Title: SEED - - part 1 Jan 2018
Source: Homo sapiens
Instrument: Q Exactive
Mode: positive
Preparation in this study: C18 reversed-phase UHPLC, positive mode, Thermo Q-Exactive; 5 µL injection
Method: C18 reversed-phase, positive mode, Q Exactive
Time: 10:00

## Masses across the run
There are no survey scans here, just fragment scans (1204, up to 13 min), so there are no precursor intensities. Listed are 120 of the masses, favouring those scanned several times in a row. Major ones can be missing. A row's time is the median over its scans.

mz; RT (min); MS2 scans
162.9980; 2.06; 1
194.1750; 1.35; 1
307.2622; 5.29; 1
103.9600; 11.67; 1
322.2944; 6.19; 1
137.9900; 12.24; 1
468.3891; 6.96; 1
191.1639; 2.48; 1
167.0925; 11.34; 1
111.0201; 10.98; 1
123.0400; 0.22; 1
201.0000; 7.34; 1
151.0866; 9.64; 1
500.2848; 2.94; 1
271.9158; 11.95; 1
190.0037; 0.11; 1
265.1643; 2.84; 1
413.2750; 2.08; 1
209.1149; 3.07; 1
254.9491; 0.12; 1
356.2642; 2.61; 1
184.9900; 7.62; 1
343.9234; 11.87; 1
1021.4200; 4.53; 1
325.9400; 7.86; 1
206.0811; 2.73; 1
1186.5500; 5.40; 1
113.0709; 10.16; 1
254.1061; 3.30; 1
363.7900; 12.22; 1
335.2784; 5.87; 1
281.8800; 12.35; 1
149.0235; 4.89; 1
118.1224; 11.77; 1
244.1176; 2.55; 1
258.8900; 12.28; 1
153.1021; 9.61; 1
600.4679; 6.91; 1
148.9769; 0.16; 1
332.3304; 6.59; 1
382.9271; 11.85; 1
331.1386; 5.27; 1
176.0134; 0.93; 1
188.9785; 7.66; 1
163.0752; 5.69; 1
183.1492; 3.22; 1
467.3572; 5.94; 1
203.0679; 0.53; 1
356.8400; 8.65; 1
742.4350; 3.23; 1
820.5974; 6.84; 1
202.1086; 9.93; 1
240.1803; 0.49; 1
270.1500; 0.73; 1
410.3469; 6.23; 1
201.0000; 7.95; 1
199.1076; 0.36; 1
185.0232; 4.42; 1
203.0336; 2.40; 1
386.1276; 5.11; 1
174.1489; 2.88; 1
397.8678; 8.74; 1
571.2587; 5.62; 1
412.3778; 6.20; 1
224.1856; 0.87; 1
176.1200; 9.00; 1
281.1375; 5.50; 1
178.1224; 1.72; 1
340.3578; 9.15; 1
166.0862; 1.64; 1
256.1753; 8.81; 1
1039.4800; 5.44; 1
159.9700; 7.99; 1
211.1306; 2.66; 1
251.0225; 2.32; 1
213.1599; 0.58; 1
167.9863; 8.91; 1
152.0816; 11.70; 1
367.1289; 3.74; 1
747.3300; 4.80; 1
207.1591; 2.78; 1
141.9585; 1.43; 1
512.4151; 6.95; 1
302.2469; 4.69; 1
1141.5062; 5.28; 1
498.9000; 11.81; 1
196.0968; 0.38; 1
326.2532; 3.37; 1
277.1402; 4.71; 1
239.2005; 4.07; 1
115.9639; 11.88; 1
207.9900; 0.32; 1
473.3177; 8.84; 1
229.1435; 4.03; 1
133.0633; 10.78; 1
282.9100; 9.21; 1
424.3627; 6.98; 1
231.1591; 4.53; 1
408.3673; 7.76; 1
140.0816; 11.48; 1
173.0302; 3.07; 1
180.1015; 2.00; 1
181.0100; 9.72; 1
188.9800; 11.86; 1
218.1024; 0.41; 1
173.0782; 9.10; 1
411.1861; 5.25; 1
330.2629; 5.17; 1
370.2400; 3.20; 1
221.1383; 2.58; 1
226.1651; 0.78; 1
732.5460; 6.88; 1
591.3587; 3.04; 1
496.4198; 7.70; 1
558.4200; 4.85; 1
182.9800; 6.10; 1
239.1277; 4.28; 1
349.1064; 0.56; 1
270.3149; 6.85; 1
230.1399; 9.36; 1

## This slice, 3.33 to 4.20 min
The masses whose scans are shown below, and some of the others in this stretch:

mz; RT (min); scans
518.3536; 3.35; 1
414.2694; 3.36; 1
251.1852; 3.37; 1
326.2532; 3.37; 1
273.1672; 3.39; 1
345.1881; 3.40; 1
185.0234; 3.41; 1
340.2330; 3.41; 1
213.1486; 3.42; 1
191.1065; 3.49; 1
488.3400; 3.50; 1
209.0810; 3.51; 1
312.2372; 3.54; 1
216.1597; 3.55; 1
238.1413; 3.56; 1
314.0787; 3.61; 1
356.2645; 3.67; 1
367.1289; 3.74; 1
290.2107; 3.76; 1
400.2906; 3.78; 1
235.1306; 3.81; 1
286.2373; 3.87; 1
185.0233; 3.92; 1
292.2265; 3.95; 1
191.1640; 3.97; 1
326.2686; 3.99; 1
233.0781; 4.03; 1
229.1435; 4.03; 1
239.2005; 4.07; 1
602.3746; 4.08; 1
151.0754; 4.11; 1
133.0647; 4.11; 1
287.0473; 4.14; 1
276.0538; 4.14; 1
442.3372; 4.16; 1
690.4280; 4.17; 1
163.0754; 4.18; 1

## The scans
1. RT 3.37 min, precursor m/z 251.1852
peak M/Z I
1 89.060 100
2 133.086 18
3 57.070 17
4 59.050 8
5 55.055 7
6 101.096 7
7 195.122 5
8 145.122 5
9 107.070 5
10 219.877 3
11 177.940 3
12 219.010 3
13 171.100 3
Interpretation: [M+H]+, C12H26O5, CCCCOCCOCCOCCOCCO, Tetraethyleneglycol monobutyl ether [level 2].
Peak formulas, by exact mass: 195.122 = C8H19O5+ (piece *OCCOCCOCCOCCO); 145.122 = C8H17O2+ (piece *CCOCCOCCCC); 133.086 = C6H13O3+ (piece *CCOCCOCCO); 107.070 = C4H11O3+ (piece *OCCOCCO); 101.096 = C6H13O+ (piece *CCOCCCC); 89.060 = C4H9O2+ (piece *CCOCCO); 59.050 = C3H7O+; 57.070 = C4H9+ (piece *CCCC); 55.055 = C4H7+

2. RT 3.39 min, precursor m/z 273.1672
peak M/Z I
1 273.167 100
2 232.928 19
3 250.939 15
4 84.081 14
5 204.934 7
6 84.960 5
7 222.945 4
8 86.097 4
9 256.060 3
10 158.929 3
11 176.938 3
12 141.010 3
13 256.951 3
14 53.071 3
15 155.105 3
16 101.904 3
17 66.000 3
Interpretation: Appears at about the same time as scan 1, and together they fit one molecule, C12H26O5, as [M+H]+ there and [M+Na]+ here. Without that clue: Small ions: 86.097 C5H12N+, 84.081 C5H10N+. No formula scored well. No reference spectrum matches.

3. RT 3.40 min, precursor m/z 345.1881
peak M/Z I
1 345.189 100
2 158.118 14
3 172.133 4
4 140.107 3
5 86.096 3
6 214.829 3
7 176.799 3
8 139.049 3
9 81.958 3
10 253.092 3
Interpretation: Small ions: 172.133 C9H18NO2+, 158.118 C8H16NO2+, 140.107 C8H14NO+, 86.096 C5H12N+. No formula scored well. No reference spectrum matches.

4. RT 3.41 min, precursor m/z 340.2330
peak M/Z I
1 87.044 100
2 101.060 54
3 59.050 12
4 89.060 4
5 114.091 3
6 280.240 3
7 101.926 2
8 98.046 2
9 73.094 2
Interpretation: C15H34NO7+; most likely C15H30O7 as [M+NH4]+. No structure assigned. Estimated probability 0.98.
Peak formulas, by exact mass: 101.060 = C5H9O2+; 87.044 = C4H7O2+; 59.050 = C3H7O+

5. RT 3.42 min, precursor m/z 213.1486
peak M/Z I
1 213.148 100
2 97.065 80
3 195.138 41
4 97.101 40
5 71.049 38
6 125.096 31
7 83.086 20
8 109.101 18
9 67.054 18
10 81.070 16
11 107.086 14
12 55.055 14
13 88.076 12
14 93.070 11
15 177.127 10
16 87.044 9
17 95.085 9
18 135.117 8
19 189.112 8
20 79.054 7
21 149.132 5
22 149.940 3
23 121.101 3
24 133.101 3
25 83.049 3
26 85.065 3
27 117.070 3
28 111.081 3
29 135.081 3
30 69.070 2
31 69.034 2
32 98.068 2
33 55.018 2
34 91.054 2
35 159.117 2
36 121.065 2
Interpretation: Ion formula C12H21O3+; adduct and structure open. Estimated probability 1.00.
Peak formulas, by exact mass: 213.148 = precursor; 195.138 = C12H19O2+ loss of H2O; 177.127 = C12H17O+ loss of 2 H2O; 149.132 = C11H17+ loss of CH2O2 + H2O; 135.117 = C10H15+ loss of C2H6O3; 133.101 = C10H13+; 125.096 = C8H13O+ loss of C4H8O2; 121.101 = C9H13+ loss of C3H8O3; 109.101 = C8H13+; 107.086 = C8H11+; 97.101 = C7H13+; 97.065 = C6H9O+; 95.085 = C7H11+; 93.070 = C7H9+; 87.044 = C4H7O2+; 83.086 = C6H11+; 81.070 = C6H9+; 79.054 = C6H7+; 71.049 = C4H7O+; 67.054 = C5H7+; 55.055 = C4H7+

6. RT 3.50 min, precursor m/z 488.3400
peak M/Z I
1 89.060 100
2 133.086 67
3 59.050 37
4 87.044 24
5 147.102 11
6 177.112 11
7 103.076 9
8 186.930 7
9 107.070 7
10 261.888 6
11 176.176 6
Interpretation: Small ions: 147.102 C7H15O3+, 133.086 C6H13O3+, 107.070 C4H11O3+, 103.076 C5H11O2+, 89.060 C4H9O2+, 87.044 C4H7O2+, 59.050 C3H7O+. No formula scored well. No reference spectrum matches.

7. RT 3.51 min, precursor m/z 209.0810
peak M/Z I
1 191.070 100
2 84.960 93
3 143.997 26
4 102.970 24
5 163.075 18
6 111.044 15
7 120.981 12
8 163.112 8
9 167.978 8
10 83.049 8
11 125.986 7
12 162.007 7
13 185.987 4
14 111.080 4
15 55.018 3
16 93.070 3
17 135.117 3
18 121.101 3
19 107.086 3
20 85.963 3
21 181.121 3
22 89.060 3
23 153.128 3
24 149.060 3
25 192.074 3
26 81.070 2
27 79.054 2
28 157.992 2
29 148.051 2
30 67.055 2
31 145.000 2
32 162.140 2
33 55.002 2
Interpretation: C11H13O4+; most likely C11H12O4 as [M+H]+. No structure assigned. Much of the strong signal is not assigned to this ion.

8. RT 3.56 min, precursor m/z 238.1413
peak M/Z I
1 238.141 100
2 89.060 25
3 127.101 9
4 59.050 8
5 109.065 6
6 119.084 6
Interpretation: Ion formula probably C11H21NNaO3+. Estimated probability 0.52.
Peak formulas, by exact mass: 238.141 = precursor; 109.065 = C7H9O+; 59.050 = C3H7O+

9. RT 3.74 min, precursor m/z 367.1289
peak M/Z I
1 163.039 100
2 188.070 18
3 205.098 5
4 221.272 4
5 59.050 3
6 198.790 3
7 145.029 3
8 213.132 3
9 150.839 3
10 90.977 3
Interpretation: [M+H]+ of C20H18N2O5, probably N-Caffeoyltryptophan, O=C(C=Cc1ccc(O)c(O)c1)NC(Cc1c[nH]c2ccccc12)C(=O)O. Estimated probability 0.74. Class: Carboxylic acids and derivatives.
Peak formulas, by exact mass: 205.098 = C11H13N2O2+ (piece *NC(Cc1c[nH]c2ccccc12)C(=O)O); 188.070 = C11H10NO2+ (piece *C(Cc1c[nH]c2ccccc12)C(=O)O); 163.039 = C9H7O3+ caffeoyl acylium
Possible structures for C20H18N2O5 [M+H]+ (probability): N-Caffeoyltryptophan, O=C(C=Cc1ccc(O)c(O)c1)NC(Cc1c[nH]c2ccccc12)C(=O)O 74%; NC(Cc1c[nH]c2ccccc12)C(=O)OC(=O)C=Cc1ccc(O)c(O)c1 3%; something else 23%

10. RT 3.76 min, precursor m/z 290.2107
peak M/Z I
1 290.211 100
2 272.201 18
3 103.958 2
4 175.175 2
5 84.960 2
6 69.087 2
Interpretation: Precursor loses H2O to 272.201. Tentative formulas, best first: C18H28NO2+, score 0.78. The first would be C18H27NO2 as [M+H]+. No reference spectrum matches.

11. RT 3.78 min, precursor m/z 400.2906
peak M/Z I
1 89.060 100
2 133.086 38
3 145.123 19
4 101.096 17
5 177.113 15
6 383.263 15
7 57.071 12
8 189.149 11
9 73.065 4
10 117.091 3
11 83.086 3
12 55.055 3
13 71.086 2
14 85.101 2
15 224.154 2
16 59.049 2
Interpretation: [M+NH4]+ of C18H38O8, probably CCCCOCCOCCOCCOCCOCCOCCOCCO. Estimated probability 0.72. Class: Organooxygen compounds.
Peak formulas, by exact mass: 383.263 = C18H39O8+ loss of NH3; 189.149 = C10H21O3+ (piece *CCOCCOCCOCCCC); 177.113 = C8H17O4+ (piece *CCOCCOCCOCCO); 145.123 = C8H17O2+ (piece *CCOCCOCCCC); 133.086 = C6H13O3+ (piece *CCOCCOCCO); 101.096 = C6H13O+ (piece *CCOCCCC); 89.060 = C4H9O2+ (piece *CCOCCO); 57.071 = C4H9+ (piece *CCCC)
Possible structures for C18H38O8 [M+NH4]+ (probability): CCCCOCCOCCOCCOCCOCCOCCOCCO 72%; something else 28%

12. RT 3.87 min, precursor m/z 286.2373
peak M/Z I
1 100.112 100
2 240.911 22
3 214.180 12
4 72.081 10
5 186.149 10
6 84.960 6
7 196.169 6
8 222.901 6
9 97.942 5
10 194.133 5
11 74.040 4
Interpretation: C16H32NO3+; most likely C16H31NO3 as [M+H]+. No structure assigned. Estimated probability 0.76.
Peak formulas, by exact mass: 214.180 = C12H24NO2+ loss of C4H8O; 196.169 = C12H22NO+ loss of C4H10O2; 186.149 = C10H20NO2+; 100.112 = C6H14N+; 72.081 = C4H10N+
Possible structures for C16H31NO3 [M+H]+ (probability): 2-(diethylamino)ethyl 2-cyclohexyloxy-2-methylpropanoate, CCN(CC)CCOC(=O)C(C)(C)OC1CCCCC1 17%; something else 83%

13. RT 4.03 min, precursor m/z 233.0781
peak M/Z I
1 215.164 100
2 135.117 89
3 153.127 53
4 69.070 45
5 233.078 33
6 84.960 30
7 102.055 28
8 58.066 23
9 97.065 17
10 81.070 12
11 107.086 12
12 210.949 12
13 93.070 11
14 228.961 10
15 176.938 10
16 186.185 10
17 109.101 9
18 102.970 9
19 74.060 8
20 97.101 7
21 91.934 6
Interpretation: Ion formula C11H14NaO4+; adduct and structure open. Another ion of the same compound would help confirm this. Much of the strong signal is not assigned to this ion.

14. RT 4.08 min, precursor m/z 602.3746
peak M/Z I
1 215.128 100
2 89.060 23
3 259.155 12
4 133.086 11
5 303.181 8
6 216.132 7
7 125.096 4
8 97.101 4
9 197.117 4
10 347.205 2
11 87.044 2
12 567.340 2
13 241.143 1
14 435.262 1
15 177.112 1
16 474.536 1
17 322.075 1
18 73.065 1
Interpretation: C27H56NO13+; most likely C27H52O13 as [M+NH4]+. No structure assigned. Estimated probability 0.98.
Peak formulas, by exact mass: 303.181 = C15H27O6+; 259.155 = C13H23O5+; 215.128 = C11H19O4+; 133.086 = C6H13O3+; 125.096 = C8H13O+; 97.101 = C7H13+; 89.060 = C4H9O2+
Possible structures for C27H52O13 [M+NH4]+ (probability): O=C(O)CCCCCCCC(=O)OCCOCCOCCOCCOCCOCCOCCOCCOCCO (in silico) 15%; O=C(CCCCCCCC(=O)OCCOCCOCCOCCOCCO)OCCOCCOCCOCCO (in silico) 7%; something else 78%

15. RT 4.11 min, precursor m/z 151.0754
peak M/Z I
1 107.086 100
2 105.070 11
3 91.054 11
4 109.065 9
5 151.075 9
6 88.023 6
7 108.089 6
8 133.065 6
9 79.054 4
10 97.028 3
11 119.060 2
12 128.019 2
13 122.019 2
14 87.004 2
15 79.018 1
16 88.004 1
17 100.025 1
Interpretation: C9H11O2+; most likely C9H10O2 as [M+H]+. No structure assigned. Estimated probability 0.98. Class: Benzene and substituted derivatives.
Peak formulas, by exact mass: 151.075 = precursor; 133.065 = C9H9O+ loss of H2O; 109.065 = C7H9O+ loss of C2H2O; 107.086 = C8H11+ loss of CO2; 105.070 = C8H9+ loss of CH2O2; 91.054 = C7H7+ loss of C2H4O2
Possible structures for C9H10O2 [M+H]+ (probability): 3,4-Dimethylbenzoic acid, Cc1ccc(C(=O)O)cc1C 23%; Hydrocinnamic acid, O=C(O)CCc1ccccc1 9%; 3,5-dimethylbenzoic acid, Cc1cc(C)cc(C(=O)O)c1 8%; 2,3-dimethylbenzoic acid, Cc1cccc(C(=O)O)c1C 7%; 2,4-dimethylbenzoic acid, Cc1ccc(C(=O)O)c(C)c1 5%; something else 48%

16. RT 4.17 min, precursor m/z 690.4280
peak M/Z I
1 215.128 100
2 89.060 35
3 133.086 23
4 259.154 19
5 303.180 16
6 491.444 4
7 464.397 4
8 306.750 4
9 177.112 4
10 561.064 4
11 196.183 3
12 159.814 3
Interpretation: C31H64NO15+; most likely C31H60O15 as [M+NH4]+. No structure assigned. Estimated probability 0.97.
Peak formulas, by exact mass: 303.180 = C15H27O6+; 259.154 = C13H23O5+; 215.128 = C11H19O4+; 133.086 = C6H13O3+; 89.060 = C4H9O2+
Possible structures for C31H60O15 [M+NH4]+ (probability): O=C(O)CCCCCCCC(=O)OCCOCCOCCOCCOCCOCCOCCOCCOCCOCCOCCO (in silico) 20%; something else 80%

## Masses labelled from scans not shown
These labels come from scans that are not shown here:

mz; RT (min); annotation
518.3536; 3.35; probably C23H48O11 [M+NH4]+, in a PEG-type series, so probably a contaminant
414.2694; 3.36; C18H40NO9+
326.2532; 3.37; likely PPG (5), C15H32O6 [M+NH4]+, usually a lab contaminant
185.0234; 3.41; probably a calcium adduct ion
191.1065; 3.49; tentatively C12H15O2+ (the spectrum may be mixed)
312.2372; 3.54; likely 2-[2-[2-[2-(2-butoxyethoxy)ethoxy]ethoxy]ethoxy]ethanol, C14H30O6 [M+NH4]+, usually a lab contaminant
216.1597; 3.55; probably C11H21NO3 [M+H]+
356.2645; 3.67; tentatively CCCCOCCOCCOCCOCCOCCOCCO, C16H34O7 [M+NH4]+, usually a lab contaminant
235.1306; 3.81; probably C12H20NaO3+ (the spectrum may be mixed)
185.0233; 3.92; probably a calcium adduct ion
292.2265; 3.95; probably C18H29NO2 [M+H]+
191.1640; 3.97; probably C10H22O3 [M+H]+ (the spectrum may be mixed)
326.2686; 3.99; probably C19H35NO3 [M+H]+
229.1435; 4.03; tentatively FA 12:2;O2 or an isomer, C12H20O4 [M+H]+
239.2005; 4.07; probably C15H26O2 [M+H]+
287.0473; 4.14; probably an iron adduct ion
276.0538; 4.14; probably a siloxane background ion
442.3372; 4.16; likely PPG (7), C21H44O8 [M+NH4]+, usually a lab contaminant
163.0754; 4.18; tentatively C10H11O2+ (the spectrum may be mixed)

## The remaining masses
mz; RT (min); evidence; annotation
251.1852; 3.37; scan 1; putatively Tetraethyleneglycol monobutyl ether, C12H26O5 [M+H]+, usually a lab contaminant
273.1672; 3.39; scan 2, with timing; probably [M+Na]+ of the molecule that gives 251.1852 (putatively Tetraethyleneglycol monobutyl ether), usually a lab contaminant
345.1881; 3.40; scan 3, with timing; probably [M+Na]+ of the molecule that gives 340.2330 (C15H30O7)
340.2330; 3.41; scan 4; probably C15H30O7 [M+NH4]+
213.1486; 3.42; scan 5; C12H21O3+
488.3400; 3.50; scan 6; not assigned
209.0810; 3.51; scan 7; probably C11H12O4 [M+H]+ (the spectrum may be mixed)
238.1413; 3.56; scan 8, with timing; probably [M+Na]+ of the molecule that gives 216.1597 (C11H21NO3)
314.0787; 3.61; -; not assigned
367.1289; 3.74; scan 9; likely N-Caffeoyltryptophan, C20H18N2O5 [M+H]+
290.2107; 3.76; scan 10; not assigned
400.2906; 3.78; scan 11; likely CCCCOCCOCCOCCOCCOCCOCCOCCO, C18H38O8 [M+NH4]+, usually a lab contaminant
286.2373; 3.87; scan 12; probably C16H31NO3 [M+H]+
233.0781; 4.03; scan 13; probably C11H14NaO4+ (the spectrum may be mixed)
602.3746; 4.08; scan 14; probably C27H52O13 [M+NH4]+
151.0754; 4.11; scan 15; probably C9H10O2 [M+H]+
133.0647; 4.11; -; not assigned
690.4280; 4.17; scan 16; probably C31H60O15 [M+NH4]+

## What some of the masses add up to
- At 3.37 min, 2 masses probably come from one molecule, putatively Tetraethyleneglycol monobutyl ether (C12H26O5), usually a lab contaminant: 251.1852 [M+H]+ and 273.1672 [M+Na]+.
- At 3.41 min, 2 masses probably come from one molecule, C15H30O7: 340.2330 [M+NH4]+ and 345.1881 [M+Na]+.
- At 3.55 min, 2 masses probably come from one molecule, C11H21NO3: 216.1597 [M+H]+ and 238.1413 [M+Na]+.